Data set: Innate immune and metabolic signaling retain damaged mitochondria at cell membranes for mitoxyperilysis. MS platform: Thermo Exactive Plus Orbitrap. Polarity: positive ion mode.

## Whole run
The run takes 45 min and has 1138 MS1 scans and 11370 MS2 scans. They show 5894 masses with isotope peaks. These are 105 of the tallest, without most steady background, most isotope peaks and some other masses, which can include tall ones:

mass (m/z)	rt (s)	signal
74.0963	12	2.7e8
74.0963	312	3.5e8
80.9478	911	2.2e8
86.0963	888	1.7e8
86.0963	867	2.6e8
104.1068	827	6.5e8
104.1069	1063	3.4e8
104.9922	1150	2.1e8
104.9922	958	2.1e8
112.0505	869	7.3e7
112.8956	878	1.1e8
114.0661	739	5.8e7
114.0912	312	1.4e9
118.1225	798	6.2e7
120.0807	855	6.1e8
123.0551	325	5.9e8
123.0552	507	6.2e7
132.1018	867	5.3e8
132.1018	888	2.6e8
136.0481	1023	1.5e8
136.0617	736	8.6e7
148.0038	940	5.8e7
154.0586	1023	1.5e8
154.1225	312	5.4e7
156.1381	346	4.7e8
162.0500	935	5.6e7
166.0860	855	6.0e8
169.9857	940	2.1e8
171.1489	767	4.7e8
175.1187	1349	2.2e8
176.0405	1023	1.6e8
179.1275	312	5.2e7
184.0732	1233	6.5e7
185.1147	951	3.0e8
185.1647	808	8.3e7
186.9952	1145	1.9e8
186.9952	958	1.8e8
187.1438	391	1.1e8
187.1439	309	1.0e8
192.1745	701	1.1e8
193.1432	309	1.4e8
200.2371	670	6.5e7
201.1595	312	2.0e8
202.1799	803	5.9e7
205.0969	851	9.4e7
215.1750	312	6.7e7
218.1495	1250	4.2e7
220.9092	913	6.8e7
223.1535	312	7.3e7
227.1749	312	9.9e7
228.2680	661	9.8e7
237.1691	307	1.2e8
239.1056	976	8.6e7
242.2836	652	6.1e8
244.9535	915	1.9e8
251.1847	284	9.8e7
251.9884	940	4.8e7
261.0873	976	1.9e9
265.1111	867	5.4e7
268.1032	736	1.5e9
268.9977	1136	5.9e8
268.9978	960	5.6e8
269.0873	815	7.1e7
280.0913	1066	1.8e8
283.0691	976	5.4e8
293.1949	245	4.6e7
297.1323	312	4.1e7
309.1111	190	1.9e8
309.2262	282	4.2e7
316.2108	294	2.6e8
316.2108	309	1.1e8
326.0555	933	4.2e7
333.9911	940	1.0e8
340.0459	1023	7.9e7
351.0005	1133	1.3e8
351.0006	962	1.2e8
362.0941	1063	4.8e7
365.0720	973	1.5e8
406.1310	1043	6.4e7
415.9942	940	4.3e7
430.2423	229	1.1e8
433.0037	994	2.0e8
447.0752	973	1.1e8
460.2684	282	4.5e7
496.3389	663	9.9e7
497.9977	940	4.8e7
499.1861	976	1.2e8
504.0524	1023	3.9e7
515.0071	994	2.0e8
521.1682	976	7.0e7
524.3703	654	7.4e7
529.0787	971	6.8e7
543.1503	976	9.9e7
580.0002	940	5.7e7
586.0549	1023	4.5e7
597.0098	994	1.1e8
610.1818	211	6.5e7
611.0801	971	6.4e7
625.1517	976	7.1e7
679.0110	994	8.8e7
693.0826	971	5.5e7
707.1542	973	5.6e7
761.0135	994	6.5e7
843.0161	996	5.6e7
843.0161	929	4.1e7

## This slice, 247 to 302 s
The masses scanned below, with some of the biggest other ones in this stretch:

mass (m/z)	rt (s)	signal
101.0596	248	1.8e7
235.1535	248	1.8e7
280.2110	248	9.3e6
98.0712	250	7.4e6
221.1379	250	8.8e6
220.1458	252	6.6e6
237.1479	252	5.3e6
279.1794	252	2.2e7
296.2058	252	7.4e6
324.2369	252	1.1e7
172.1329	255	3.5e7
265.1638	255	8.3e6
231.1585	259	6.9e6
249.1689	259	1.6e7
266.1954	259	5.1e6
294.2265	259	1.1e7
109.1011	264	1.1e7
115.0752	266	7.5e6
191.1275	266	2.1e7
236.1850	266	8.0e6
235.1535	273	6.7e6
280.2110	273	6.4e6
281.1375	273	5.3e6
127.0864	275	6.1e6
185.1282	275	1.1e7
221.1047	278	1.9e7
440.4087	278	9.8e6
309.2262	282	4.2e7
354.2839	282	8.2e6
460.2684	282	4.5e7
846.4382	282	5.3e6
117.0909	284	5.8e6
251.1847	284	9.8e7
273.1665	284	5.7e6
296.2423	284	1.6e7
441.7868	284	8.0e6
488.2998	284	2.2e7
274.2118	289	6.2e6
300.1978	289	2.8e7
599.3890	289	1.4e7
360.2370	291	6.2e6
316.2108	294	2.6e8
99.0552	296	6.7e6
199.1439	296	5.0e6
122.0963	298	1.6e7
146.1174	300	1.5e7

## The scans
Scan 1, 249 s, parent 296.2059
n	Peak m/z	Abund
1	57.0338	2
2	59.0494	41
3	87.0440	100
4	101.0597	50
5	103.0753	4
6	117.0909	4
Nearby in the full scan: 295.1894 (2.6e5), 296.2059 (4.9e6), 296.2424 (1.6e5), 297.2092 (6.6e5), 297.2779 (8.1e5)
Ion formula C13H30NO6+; adduct and structure open. Confidence 1.00.
Annotated peaks: 59.0494 = C3H7O+; 87.0440 = C4H7O2+; 101.0597 = C5H9O2+; 103.0753 = C5H11O2+; 117.0909 = C6H13O2+

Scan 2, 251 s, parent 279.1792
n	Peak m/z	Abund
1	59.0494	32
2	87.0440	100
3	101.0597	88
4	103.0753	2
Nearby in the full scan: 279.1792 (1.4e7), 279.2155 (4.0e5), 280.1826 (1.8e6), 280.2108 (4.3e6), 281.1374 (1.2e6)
Ion C13H27O6+, likely [M+H]+ of C13H26O6; structure open. Confidence 0.82.
Annotated peaks: 59.0494 = C3H7O+; 87.0440 = C4H7O2+; 101.0597 = C5H9O2+

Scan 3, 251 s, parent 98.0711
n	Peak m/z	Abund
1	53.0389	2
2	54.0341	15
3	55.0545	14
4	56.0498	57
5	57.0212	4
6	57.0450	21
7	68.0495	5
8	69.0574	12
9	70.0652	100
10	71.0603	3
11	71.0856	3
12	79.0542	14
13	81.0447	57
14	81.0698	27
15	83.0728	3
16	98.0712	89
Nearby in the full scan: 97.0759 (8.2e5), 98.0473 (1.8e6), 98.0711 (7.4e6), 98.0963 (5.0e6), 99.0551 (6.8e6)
Ion C4H8N3+, likely [M+H]+ of C4H7N3; structure open.

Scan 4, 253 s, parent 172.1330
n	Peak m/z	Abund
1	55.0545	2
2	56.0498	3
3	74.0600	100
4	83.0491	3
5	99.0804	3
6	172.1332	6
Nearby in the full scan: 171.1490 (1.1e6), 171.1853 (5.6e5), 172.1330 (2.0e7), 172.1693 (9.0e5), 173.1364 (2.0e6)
[M+H]+ of C9H17NO2; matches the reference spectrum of CC1(C)CC(=O)CC(C)(C)N1O.
Annotated peaks: 55.0545 = C4H7+; 56.0498 = C3H6N+; 74.0600 = C3H8NO+ (C6H10O lost); 83.0491 = C5H7O+ (C4H11NO lost); 99.0804 = C6H11O+ (C3H7NO lost); 172.1332 = C9H18NO2+ precursor

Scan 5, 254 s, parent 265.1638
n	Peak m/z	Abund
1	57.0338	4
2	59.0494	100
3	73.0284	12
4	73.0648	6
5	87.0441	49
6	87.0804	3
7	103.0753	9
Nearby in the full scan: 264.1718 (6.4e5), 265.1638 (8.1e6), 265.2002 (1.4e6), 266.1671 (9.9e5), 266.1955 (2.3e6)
Ion formula C12H25O6+; adduct and structure open. Confidence 0.99.
Annotated peaks: 59.0494 = C3H7O+; 73.0284 = C3H5O2+; 73.0648 = C4H9O+; 87.0441 = C4H7O2+; 103.0753 = C5H11O2+

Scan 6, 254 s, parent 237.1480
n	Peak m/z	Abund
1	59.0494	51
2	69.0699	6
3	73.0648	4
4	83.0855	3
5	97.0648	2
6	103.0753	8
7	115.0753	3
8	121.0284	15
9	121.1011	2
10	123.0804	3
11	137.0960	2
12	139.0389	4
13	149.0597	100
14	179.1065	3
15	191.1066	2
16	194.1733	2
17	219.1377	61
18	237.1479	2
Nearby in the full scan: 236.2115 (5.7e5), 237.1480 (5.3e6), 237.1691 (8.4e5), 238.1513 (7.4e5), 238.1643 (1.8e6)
Ion formula C14H21O3+; adduct and structure open. Confidence 0.99.
Annotated peaks: 59.0494 = C3H7O+; 69.0699 = C5H9+; 103.0753 = C5H11O2+; 121.0284 = C7H5O2+; 149.0597 = C9H9O2+ (C5H12O lost); 219.1377 = C14H19O2+ (H2O lost); 237.1479 = C14H21O3+ precursor

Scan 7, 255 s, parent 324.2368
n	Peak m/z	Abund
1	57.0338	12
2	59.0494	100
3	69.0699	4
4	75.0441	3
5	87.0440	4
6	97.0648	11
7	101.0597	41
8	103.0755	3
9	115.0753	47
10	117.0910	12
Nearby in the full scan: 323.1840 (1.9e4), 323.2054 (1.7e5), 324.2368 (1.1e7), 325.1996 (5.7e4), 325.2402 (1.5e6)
Tentative composition C15H34NO6+. Confidence 0.75.
Annotated peaks: 57.0338 = C3H5O+; 59.0494 = C3H7O+; 69.0699 = C5H9+; 97.0648 = C6H9O+; 101.0597 = C5H9O2+; 115.0753 = C6H11O2+; 117.0910 = C6H13O2+

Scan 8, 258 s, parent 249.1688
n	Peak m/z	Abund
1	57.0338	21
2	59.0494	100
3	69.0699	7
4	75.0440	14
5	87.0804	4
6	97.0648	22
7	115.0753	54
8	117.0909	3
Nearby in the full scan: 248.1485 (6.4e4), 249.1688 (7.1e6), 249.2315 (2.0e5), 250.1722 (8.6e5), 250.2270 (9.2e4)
Ion C12H25O5+, likely [M+H]+ of C12H24O5; structure open. Confidence 0.98. Class: Organooxygen compounds.
Annotated peaks: 57.0338 = C3H5O+; 59.0494 = C3H7O+; 69.0699 = C5H9+; 75.0440 = C3H7O2+; 87.0804 = C5H11O+; 97.0648 = C6H9O+; 115.0753 = C6H11O2+

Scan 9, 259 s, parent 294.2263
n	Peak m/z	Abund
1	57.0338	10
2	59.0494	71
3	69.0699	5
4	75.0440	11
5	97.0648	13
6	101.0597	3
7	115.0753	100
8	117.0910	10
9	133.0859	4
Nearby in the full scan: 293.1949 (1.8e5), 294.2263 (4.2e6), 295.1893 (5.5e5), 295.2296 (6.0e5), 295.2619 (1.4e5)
Ion formula C14H32NO5+; adduct and structure open. Confidence 0.98.
Annotated peaks: 57.0338 = C3H5O+; 59.0494 = C3H7O+; 69.0699 = C5H9+; 75.0440 = C3H7O2+; 97.0648 = C6H9O+; 115.0753 = C6H11O2+; 117.0910 = C6H13O2+

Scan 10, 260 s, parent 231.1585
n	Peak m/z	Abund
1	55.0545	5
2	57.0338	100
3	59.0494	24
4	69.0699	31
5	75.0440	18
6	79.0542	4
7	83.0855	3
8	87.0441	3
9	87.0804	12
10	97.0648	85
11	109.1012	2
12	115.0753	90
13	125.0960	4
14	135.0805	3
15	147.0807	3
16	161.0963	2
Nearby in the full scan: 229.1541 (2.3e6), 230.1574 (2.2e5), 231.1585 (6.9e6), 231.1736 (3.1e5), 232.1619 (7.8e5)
Elutes with scan 8, and the two masses fit one molecule, C12H24O5, as [M+H]+ there and [M+H-H2O]+ here. The ion is then C12H23O4+.
Annotated peaks: 55.0545 = C4H7+; 57.0338 = C3H5O+; 59.0494 = C3H7O+; 69.0699 = C5H9+; 75.0440 = C3H7O2+; 79.0542 = C6H7+; 87.0804 = C5H11O+; 97.0648 = C6H9O+; 115.0753 = C6H11O2+; 125.0960 = C8H13O+

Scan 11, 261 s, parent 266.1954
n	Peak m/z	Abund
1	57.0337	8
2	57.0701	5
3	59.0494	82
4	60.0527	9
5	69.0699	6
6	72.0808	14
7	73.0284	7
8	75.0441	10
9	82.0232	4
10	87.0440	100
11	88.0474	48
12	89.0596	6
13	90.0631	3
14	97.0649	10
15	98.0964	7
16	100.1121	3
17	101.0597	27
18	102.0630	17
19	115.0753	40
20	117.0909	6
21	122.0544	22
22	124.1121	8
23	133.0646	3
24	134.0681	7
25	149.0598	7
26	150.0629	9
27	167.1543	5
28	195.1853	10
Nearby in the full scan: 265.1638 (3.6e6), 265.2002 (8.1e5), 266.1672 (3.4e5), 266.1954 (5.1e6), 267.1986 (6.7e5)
Appears at about the same time as scan 8, and together they fit one molecule, C12H24O5, as [M+H]+ there and [M+NH4]+ here. That would make the ion C12H28NO5+.
Annotated peaks: 57.0337 = C3H5O+; 57.0701 = C4H9+; 59.0494 = C3H7O+; 69.0699 = C5H9+; 73.0284 = C3H5O2+; 75.0441 = C3H7O2+; 87.0440 = C4H7O2+; 89.0596 = C4H9O2+; 97.0649 = C6H9O+; 101.0597 = C5H9O2+; 115.0753 = C6H11O2+; 117.0909 = C6H13O2+

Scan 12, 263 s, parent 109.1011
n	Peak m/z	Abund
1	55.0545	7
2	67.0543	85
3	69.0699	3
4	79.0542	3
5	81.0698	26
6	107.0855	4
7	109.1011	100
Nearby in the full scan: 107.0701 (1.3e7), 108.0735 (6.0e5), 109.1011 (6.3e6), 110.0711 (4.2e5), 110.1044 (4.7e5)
Ion formula C8H13+; adduct and structure open. Confidence 1.00.
Annotated peaks: 55.0545 = C4H7+ (C4H6 lost); 67.0543 = C5H7+ (C3H6 lost); 81.0698 = C6H9+ (C2H4 lost); 109.1011 = C8H13+ precursor

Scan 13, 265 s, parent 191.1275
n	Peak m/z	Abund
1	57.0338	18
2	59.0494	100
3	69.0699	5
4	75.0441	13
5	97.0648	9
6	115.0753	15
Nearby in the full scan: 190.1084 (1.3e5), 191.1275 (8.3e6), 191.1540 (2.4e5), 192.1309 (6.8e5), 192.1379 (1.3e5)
Ion C9H19O4+, likely [M+H]+ of C9H18O4; structure open. Confidence 0.82.
Annotated peaks: 57.0338 = C3H5O+; 59.0494 = C3H7O+; 69.0699 = C5H9+; 75.0441 = C3H7O2+; 97.0648 = C6H9O+; 115.0753 = C6H11O2+ (C3H8O2 lost)

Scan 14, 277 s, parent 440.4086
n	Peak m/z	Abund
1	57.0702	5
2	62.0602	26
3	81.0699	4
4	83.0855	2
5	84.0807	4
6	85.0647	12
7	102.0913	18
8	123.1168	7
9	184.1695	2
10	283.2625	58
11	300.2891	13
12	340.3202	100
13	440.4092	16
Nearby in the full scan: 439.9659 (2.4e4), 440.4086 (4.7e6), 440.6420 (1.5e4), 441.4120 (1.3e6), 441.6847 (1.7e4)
Ion C27H54NO3+, likely [M+H]+ of C27H53NO3; structure open. Confidence 0.98. Class: Fatty Acyls.
Annotated peaks: 57.0702 = C4H9+; 62.0602 = C2H8NO+; 84.0807 = C5H10N+; 85.0647 = C5H9O+; 102.0913 = C5H12NO+; 123.1168 = C9H15+; 283.2625 = C18H35O2+; 300.2891 = C18H38NO2+; 340.3202 = C21H42NO2+; 440.4092 = C27H54NO3+ precursor
Possible structures for C27H53NO3 [M+H]+ (probability): CCCCCCCCCCCCCCCC(=O)OCCN1C(C)(C)CC(O)CC1(C)C (in silico) (20%); none of these (80%)

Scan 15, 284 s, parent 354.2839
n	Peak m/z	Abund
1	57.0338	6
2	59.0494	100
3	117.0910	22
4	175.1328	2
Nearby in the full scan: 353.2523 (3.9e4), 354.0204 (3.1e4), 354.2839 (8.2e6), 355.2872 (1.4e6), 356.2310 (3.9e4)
Ion C17H40NO6+, likely [M+NH4]+ of C17H36O6; structure open. Confidence 0.97. Class: Organooxygen compounds.
Annotated peaks: 57.0338 = C3H5O+; 59.0494 = C3H7O+; 117.0910 = C6H13O2+
Possible structures for C17H36O6 [M+NH4]+ (probability): CCOCC(C)OCC(C)OCC(C)OCC(C)OCC(C)O (46%); CCOC(C)COC(C)COC(C)COC(C)COC(C)CO (29%); none of these (25%)

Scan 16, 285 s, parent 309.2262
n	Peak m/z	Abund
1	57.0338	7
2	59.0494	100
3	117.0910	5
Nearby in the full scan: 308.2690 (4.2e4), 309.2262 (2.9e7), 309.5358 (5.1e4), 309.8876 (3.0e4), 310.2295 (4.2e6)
Ion C15H33O6+, likely [M+H]+ of C15H32O6; structure open. Confidence 1.00. Class: Organooxygen compounds.
Annotated peaks: 57.0338 = C3H5O+; 59.0494 = C3H7O+; 117.0910 = C6H13O2+
Possible structures for C15H32O6 [M+H]+ (probability): PPG (5), CC(O)COC(C)COC(C)COC(C)COC(C)CO (28%); CC(O)COCC(C)OC(C)COCC(C)OC(C)CO (8%); CC(O)COC(C)COCC(C)OCC(C)OCC(C)O (4%); OCCCOCCCOCCCOCCCOCCCO (3%); none of these (57%)

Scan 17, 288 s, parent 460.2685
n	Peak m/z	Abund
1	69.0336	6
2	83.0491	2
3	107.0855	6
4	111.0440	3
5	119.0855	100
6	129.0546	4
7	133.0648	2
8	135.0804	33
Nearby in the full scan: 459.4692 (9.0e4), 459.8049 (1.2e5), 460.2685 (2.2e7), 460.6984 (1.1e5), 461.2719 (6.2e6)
Precursor ion composition C26H38NO6+; no structure assigned.
Annotated peaks: 69.0336 = C4H5O+; 107.0855 = C8H11+; 119.0855 = C9H11+; 129.0546 = C6H9O3+; 135.0804 = C9H11O+

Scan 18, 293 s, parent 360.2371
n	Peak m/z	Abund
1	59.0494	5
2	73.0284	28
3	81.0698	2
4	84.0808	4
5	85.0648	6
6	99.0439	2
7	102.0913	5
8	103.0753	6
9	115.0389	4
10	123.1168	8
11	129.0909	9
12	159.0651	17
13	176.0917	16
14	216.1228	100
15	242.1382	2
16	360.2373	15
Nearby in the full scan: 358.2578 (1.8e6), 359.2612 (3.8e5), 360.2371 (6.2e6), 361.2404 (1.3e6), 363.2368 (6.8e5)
Tentative composition C18H34NO6+. Confidence 0.58.
Annotated peaks: 59.0494 = C3H7O+; 73.0284 = C3H5O2+; 85.0648 = C5H9O+; 102.0913 = C5H12NO+; 103.0753 = C5H11O2+; 123.1168 = C9H15+; 129.0909 = C7H13O2+; 159.0651 = C7H11O4+; 176.0917 = C7H14NO4+; 216.1228 = C10H18NO4+; 360.2373 = C18H34NO6+ precursor

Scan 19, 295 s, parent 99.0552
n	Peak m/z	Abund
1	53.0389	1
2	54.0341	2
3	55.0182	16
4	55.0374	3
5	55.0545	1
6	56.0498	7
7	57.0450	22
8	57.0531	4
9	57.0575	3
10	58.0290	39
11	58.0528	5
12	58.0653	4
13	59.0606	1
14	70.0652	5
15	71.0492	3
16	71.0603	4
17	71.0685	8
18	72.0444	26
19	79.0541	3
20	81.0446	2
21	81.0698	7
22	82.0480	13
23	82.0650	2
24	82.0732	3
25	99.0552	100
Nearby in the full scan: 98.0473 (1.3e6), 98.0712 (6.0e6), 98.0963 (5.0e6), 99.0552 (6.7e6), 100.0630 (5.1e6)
Ion formula C4H7N2O+; adduct and structure open. Confidence 1.00.
Annotated peaks: 54.0341 = C3H4N+ (CH3NO lost); 55.0182 = C3H3O+ (CH4N2 lost); 56.0498 = C3H6N+ (HNCO lost); 57.0450 = C2H5N2+ (C2H2O lost); 58.0290 = C2H4NO+ (C2H3N lost); 71.0603 = C3H7N2+ (CO lost); 72.0444 = C3H6NO+ (HCN lost); 81.0446 = C4H5N2+ (H2O lost); 99.0552 = C4H7N2O+ precursor

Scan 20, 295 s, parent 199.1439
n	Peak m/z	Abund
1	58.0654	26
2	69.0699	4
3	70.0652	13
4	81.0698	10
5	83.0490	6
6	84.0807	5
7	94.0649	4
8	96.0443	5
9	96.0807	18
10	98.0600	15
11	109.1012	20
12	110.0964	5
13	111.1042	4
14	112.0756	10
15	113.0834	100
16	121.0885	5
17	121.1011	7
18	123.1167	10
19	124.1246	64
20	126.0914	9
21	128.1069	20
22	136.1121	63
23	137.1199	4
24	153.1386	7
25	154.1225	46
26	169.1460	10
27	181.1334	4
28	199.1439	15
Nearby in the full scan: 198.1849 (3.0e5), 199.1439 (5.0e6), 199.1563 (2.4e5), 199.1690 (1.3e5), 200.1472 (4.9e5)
Ion formula C10H19N2O2+; adduct and structure open. Confidence 0.93.
Annotated peaks: 58.0654 = C3H8N+; 70.0652 = C4H8N+; 81.0698 = C6H9+; 83.0490 = C5H7O+; 84.0807 = C5H10N+; 96.0443 = C5H6NO+; 96.0807 = C6H10N+; 98.0600 = C5H8NO+; 109.1012 = C8H13+ (C2H6N2O2 lost); 110.0964 = C7H12N+ (C3H7NO2 lost); 112.0756 = C6H10NO+ (C4H9NO lost); 121.1011 = C9H13+ (CH6N2O2 lost); 123.1167 = C9H15+ (CH4N2O2 lost); 126.0914 = C7H12NO+ (C3H7NO lost); 128.1069 = C7H14NO+ (C3H5NO lost); 136.1121 = C9H14N+ (CH5NO2 lost); 153.1386 = C9H17N2+ (CH2O2 lost); 154.1225 = C9H16NO+ (CH3NO lost); 199.1439 = C10H19N2O2+ precursor

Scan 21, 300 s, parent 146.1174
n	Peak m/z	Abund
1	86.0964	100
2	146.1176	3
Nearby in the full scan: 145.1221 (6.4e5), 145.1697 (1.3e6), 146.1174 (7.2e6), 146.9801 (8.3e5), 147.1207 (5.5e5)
Ion formula C7H16NO2+; adduct and structure open. Confidence 1.00. Class: Carboxylic acids and derivatives.
Annotated peaks: 86.0964 = C5H12N+ (C2H4O2 lost); 146.1176 = C7H16NO2+ precursor

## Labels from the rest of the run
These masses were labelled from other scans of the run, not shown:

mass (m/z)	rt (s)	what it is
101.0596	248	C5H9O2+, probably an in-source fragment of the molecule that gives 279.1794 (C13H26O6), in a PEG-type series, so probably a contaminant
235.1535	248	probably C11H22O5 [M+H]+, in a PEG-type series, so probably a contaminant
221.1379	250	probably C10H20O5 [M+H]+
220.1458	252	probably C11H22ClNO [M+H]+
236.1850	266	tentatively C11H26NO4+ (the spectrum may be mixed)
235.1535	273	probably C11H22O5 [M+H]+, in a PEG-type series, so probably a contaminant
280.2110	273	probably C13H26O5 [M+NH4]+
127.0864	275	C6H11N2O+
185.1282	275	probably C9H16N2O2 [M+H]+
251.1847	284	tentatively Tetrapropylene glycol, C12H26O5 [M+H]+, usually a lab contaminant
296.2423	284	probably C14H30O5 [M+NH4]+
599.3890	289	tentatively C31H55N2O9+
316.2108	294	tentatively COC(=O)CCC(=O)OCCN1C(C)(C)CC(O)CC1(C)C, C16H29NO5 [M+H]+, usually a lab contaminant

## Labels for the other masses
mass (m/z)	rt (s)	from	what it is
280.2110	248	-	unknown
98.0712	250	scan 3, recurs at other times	probably C4H7N3 [M+H]+ (perhaps background, or a peak's tail)
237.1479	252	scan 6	C14H21O3+
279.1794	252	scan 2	probably C13H26O6 [M+H]+, in a PEG-type series, so probably a contaminant
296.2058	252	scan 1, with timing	probably [M+NH4]+ of the molecule that gives 279.1794 (C13H26O6), in a PEG-type series, so probably a contaminant
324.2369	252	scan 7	tentatively C15H34NO6+
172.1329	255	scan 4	putatively CC1(C)CC(=O)CC(C)(C)N1O, C9H17NO2 [M+H]+, usually a lab contaminant
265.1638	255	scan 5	C12H25O6+
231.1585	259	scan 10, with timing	probably [M+H-H2O]+ of the molecule that gives 249.1689 (C12H24O5), in a PEG-type series, so probably a contaminant
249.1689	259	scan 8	probably C12H24O5 [M+H]+, in a PEG-type series, so probably a contaminant
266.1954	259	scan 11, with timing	probably [M+NH4]+ of the molecule that gives 249.1689 (C12H24O5), in a PEG-type series, so probably a contaminant
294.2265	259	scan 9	C14H32NO5+
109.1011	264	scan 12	C8H13+
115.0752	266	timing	probably an in-source fragment of the molecule that gives 191.1275 (C9H18O4), in a PEG-type series, so probably a contaminant
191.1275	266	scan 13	probably C9H18O4 [M+H]+, in a PEG-type series, so probably a contaminant
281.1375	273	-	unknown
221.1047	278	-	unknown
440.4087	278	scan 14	probably C27H53NO3 [M+H]+
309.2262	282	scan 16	probably C15H32O6 [M+H]+
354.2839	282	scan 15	probably C17H36O6 [M+NH4]+
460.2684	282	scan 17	C26H38NO6+
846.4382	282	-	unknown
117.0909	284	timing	probably an in-source fragment of the molecule that gives 354.2839 (C17H36O6)
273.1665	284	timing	probably [M+Na]+ of the molecule that gives 251.1847 (tentatively Tetrapropylene glycol), usually a lab contaminant
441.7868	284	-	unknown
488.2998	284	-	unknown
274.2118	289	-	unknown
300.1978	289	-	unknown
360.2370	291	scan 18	tentatively C18H34NO6+
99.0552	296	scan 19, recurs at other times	C4H7N2O+ (perhaps background, or a peak's tail)
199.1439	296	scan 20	C10H19N2O2+
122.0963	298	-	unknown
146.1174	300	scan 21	C7H16NO2+

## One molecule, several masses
- At 252 s, 3 masses probably come from one molecule, C13H26O6, in a PEG-type series, so probably a contaminant: 279.1794 [M+H]+, 296.2058 [M+NH4]+ and 101.0596 fragment.
- At 259 s, 3 masses probably come from one molecule, C12H24O5, in a PEG-type series, so probably a contaminant: 249.1689 [M+H]+, 266.1954 [M+NH4]+ and 231.1585 [M+H-H2O]+.
- At 266 s, 2 masses probably come from one molecule, C9H18O4, in a PEG-type series, so probably a contaminant: 191.1275 [M+H]+ and 115.0752 fragment.
- At 282 s, 2 masses probably come from one molecule, C17H36O6: 354.2839 [M+NH4]+ and 117.0909 fragment.
- At 284 s, 2 masses probably come from one molecule, tentatively Tetrapropylene glycol (C12H26O5), usually a lab contaminant: 251.1847 [M+H]+ and 273.1665 [M+Na]+.